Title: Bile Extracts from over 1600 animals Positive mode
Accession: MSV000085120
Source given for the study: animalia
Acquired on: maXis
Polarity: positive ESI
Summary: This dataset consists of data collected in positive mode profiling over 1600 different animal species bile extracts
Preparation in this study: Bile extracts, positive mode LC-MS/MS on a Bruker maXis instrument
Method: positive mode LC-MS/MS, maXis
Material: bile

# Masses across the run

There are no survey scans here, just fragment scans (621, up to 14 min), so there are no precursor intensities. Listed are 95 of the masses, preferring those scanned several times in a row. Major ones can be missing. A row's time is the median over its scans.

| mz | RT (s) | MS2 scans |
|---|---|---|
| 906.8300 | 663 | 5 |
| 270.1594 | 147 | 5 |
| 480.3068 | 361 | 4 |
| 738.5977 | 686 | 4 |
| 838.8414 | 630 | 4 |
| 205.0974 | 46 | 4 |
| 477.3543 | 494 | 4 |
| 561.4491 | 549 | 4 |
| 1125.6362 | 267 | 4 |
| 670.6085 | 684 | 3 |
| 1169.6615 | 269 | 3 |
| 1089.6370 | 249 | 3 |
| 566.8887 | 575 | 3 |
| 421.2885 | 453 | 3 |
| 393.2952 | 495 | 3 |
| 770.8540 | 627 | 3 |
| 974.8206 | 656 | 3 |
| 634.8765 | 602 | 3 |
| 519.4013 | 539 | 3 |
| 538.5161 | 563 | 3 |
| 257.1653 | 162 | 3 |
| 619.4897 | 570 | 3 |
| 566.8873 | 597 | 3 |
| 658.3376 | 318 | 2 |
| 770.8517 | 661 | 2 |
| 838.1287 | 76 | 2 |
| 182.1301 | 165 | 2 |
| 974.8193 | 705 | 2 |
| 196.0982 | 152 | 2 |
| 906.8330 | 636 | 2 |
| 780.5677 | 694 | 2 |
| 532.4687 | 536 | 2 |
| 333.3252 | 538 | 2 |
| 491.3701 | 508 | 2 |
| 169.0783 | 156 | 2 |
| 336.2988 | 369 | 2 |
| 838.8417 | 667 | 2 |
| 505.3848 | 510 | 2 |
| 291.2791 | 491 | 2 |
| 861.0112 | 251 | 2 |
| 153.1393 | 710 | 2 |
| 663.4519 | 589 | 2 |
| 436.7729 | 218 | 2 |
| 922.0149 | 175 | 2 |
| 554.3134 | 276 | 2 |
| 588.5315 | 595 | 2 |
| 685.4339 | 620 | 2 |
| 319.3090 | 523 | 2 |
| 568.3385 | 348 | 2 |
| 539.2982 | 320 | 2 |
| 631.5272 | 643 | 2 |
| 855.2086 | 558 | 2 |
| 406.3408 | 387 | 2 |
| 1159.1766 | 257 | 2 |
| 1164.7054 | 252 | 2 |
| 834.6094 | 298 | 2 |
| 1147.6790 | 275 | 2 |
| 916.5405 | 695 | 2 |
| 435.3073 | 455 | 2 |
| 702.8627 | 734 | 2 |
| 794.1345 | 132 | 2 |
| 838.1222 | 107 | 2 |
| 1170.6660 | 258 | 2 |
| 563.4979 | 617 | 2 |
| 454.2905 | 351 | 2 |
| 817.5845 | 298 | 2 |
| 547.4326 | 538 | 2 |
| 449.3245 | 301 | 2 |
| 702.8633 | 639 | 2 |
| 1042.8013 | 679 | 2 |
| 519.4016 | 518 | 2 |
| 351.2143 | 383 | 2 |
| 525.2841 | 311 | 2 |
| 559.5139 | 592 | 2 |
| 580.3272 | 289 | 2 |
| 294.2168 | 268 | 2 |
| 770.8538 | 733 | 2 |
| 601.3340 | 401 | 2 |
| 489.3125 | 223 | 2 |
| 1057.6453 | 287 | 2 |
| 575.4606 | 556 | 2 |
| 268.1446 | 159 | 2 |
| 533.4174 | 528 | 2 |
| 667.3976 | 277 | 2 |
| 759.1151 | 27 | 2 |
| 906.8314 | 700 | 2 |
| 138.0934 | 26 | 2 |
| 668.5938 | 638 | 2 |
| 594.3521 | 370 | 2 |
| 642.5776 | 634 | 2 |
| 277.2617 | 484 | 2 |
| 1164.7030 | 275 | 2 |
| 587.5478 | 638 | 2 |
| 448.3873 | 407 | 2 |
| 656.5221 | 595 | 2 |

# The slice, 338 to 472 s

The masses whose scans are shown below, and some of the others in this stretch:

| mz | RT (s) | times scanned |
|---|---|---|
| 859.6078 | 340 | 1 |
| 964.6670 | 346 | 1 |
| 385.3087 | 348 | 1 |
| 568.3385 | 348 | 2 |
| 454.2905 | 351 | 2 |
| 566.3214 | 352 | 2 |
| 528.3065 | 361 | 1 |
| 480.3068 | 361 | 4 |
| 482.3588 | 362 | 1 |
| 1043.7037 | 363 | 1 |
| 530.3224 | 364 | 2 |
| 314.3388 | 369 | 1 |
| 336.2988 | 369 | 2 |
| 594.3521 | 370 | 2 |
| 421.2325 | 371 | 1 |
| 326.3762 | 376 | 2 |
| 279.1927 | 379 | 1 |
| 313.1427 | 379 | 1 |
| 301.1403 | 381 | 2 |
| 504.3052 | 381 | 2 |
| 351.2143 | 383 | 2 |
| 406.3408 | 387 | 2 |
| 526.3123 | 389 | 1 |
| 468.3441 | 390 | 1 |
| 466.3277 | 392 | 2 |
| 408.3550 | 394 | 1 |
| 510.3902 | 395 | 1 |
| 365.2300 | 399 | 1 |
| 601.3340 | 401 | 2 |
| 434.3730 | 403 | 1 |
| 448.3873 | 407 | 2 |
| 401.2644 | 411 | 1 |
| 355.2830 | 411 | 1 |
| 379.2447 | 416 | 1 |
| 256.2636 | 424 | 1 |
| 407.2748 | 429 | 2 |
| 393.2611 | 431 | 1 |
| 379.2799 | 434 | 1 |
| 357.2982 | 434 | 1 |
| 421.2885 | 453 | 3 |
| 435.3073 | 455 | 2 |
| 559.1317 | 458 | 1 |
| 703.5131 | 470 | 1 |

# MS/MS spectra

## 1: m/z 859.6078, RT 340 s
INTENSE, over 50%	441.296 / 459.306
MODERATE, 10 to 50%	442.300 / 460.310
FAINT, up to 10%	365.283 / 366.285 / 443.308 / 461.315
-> The ion is C52H84NaO8+. Confidence 0.99. Likely class: Benzene and substituted derivatives.
Fragment ions:
441.296: C26H42NaO4+

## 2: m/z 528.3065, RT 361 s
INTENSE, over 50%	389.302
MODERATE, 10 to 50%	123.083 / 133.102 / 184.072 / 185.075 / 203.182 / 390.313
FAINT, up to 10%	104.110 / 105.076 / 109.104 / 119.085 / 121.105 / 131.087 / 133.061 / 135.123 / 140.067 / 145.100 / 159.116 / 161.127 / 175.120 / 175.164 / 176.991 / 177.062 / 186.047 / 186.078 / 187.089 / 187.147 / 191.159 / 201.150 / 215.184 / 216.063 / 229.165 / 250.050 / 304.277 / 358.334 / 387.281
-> Ion formula probably C27H47NO7P+.

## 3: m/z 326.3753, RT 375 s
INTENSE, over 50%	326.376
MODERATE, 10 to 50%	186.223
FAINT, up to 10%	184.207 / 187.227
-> [M]+ of C22H48N: Didecyl-dimethylammonium, CCCCCCCCCC[N+](C)(C)CCCCCCCCCC, or an isomer much like it. Confidence 0.96. Likely class: Organonitrogen compounds.
Fragment ions:
326.376: precursor
186.223: C12H28N+
184.207: C12H26N+

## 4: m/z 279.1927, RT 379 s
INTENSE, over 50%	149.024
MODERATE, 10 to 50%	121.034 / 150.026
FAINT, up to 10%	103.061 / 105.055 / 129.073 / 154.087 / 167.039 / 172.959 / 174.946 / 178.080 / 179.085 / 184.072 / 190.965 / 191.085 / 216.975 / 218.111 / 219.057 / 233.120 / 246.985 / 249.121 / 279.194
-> The ion is C20H24N+. What was isolated is the M+1 isotope of that ion.

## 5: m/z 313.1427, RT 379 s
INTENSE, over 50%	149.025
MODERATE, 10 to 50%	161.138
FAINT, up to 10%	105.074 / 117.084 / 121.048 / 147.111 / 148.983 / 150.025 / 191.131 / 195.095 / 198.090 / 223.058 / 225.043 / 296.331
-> Ion formula probably C19H21O4+. Much of the strong signal is not assigned to this ion.

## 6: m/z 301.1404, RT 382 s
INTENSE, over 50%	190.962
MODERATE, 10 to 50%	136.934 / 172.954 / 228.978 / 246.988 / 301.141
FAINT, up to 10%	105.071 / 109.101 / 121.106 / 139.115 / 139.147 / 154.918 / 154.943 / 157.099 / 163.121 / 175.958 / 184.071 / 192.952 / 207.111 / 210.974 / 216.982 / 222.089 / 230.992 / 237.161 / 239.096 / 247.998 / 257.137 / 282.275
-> Ion formula probably C16H22NaO4+. A better scan would help confirm this. Much of the strong signal is not assigned to this ion.

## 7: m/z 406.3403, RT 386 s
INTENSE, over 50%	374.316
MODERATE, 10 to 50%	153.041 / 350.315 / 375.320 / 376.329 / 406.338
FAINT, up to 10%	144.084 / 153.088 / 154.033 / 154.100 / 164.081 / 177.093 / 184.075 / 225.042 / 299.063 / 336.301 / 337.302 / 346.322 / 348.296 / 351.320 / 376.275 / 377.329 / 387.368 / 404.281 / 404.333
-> Formula candidates: C24H44N3O2+ 0.12. Mass differences fit CH2O to 376.329, CH4O to 374.316.

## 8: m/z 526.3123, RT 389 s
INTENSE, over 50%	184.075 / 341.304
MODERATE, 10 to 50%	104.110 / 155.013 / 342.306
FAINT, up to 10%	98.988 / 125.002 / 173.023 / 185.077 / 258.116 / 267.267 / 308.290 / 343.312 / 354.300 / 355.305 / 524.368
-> A weak lead: LPS 18:0, C24H48NO9P, [M+H]+. Confidence 0.58.
Fragment ions:
354.300: C21H40NO3+
341.304: C21H41O3+
267.267: C18H35O+

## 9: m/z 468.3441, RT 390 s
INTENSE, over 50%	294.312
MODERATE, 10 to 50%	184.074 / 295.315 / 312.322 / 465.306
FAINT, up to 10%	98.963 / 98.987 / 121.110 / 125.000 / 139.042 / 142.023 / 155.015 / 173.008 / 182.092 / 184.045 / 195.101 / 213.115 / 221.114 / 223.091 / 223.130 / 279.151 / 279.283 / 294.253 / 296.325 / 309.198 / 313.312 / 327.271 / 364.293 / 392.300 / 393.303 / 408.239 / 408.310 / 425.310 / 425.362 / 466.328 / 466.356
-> The ion is C23H51NO6P+.

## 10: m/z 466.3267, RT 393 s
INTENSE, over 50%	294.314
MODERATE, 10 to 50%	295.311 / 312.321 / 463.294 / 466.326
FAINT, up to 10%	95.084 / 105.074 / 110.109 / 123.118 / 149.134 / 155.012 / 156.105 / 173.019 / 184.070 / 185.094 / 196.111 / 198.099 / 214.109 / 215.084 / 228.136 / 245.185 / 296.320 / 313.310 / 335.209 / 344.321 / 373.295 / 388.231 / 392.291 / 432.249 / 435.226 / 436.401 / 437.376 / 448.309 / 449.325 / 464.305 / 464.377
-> A weak lead: LPE O-18:1, C23H48NO6P, [M+H]+. Confidence 0.61.
Fragment ions:
466.326: precursor
392.291: C20H43NO4P+ loss of C3H6O2
313.310: C20H41O2+
294.314: C20H40N+
228.136: C8H23NO4P+
155.012: C3H8O5P+
149.134: C11H17+
95.084: C7H11+

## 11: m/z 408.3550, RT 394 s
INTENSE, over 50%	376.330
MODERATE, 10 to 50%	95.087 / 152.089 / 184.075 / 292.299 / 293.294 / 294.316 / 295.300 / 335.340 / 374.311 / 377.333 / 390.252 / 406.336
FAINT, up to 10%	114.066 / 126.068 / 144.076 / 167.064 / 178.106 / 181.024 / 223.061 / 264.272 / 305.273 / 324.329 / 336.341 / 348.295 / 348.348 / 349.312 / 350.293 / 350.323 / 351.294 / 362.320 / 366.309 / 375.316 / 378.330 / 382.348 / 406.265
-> Ion formula probably C24H46N3O2+. A better scan would help confirm this. Confidence 0.67.
Fragment ions:
376.330: C23H42N3O+ loss of CH4O
362.320: C22H40N3O+ loss of C2H6O
349.312: C23H41O2+ loss of CH5N3
336.341: C21H42N3+ loss of C3H4O2
335.340: C22H43N2+ loss of C2H3NO2
324.329: C21H42NO+ loss of C3H4N2O
295.300: C20H39O+
294.316: C20H40N+
293.294: C19H37N2+
292.299: C20H38N+
144.076: C5H10N3O2+
114.066: C4H8N3O+
95.087: C7H11+

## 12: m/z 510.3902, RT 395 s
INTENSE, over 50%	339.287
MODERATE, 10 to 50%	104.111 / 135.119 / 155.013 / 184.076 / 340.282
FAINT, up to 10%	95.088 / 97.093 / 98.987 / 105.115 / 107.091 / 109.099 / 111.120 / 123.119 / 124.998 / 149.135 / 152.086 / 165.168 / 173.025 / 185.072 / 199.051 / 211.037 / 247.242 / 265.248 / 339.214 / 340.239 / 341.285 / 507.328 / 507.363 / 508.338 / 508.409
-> The ion is C26H57NO6P+. A better scan would help confirm this.

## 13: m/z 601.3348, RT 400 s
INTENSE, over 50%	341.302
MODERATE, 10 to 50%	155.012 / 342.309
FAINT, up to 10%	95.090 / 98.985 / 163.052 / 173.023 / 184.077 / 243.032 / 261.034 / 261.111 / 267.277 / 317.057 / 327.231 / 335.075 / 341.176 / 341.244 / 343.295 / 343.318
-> The ion is C27H54O12P+.

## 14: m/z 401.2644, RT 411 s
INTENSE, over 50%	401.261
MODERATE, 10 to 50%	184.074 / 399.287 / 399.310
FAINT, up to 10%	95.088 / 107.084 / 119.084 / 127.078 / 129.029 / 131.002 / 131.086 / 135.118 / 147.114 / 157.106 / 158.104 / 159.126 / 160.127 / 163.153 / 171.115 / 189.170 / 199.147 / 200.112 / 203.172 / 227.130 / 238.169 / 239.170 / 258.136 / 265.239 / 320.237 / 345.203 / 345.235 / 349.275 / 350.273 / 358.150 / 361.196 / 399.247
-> Mass differences fit C4H8 to 345.203. By mass alone: 135.118 C10H15+.

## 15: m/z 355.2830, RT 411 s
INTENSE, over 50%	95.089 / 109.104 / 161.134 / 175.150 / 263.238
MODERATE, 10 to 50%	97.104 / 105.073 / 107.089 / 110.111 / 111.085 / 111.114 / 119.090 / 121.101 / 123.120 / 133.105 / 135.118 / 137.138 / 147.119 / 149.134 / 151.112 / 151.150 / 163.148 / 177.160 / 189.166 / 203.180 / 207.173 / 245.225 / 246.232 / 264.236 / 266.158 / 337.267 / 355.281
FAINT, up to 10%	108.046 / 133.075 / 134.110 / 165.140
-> The ion is C21H39O4+. A better scan would help confirm this. Much of the strong signal is not assigned to this ion.

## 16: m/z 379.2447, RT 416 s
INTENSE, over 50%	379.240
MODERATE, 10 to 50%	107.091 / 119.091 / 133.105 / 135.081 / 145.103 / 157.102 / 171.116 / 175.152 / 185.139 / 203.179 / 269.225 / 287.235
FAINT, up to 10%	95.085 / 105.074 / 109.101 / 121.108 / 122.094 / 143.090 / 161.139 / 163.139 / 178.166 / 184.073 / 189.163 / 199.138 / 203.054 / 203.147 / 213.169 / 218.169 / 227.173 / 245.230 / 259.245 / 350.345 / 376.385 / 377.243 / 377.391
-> By mass alone: 161.139 C6H17N4O+, 157.102 C12H13+.

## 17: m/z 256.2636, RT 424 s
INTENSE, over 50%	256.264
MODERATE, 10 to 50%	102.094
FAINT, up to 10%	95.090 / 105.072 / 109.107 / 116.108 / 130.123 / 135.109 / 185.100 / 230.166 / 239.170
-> Ion formula probably C16H34NO+.

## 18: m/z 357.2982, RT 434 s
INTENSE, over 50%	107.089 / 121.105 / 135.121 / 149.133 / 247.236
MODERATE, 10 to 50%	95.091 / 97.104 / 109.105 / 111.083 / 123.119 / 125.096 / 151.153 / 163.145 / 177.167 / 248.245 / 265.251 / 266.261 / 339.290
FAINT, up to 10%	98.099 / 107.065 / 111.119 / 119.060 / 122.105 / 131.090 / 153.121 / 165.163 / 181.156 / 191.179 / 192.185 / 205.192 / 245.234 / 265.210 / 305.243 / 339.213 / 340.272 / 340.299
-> The ion is C21H41O4+. Much of the strong signal is not assigned to this ion.

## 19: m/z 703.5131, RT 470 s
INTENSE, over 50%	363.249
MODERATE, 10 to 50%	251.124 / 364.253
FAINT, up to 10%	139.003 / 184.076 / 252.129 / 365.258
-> The ion is C40H72NaO8+. A better scan would help confirm this. Confidence 0.93.
Fragment ions:
363.249: C20H36NaO4+
251.124: C12H20NaO4+

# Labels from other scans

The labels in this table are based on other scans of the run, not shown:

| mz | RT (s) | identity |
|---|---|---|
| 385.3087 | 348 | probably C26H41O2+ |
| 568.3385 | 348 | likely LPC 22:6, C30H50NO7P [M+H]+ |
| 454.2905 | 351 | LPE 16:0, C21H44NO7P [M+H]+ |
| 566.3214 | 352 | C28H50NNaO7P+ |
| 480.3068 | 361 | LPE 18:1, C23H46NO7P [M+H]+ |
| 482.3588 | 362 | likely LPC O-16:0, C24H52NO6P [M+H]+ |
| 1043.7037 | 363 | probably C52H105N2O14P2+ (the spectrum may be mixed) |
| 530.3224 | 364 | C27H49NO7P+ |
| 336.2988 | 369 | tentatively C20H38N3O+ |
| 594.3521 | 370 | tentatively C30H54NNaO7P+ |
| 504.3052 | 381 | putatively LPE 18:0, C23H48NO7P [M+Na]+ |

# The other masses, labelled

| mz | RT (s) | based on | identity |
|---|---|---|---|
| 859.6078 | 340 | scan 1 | C52H84NaO8+ |
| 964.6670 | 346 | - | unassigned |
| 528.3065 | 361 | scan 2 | tentatively C27H47NO7P+ |
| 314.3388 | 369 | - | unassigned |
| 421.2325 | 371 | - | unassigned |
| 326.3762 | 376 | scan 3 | Didecyl-dimethylammonium or an isomer, C22H48N [M]+, usually a lab contaminant |
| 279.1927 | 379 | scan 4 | perhaps an isotope peak of C20H24N+ |
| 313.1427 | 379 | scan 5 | tentatively C19H21O4+ (the spectrum may be mixed) |
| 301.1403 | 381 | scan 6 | tentatively C16H22NaO4+ (the spectrum may be mixed) |
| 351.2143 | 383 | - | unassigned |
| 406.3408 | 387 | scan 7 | unassigned |
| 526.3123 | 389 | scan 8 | tentatively LPS 18:0, C24H48NO9P [M+H]+ |
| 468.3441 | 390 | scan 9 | probably C23H51NO6P+ |
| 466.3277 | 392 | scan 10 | tentatively LPE O-18:1, C23H48NO6P [M+H]+ |
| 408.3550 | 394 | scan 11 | tentatively C24H46N3O2+ |
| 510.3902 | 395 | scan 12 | probably C26H57NO6P+ |
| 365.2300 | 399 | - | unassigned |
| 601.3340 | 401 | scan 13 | probably C27H54O12P+ |
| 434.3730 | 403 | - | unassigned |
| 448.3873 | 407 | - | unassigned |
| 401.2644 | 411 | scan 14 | unassigned |
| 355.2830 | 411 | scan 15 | probably C21H39O4+ (the spectrum may be mixed) |
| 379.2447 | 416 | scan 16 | unassigned |
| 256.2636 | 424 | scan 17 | tentatively C16H34NO+ |
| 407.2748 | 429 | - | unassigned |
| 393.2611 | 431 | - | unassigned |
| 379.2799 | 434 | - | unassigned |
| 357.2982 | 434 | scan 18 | probably C21H41O4+ (the spectrum may be mixed) |
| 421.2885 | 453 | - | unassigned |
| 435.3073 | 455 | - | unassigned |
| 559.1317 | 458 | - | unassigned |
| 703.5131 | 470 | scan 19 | probably C40H72NaO8+ |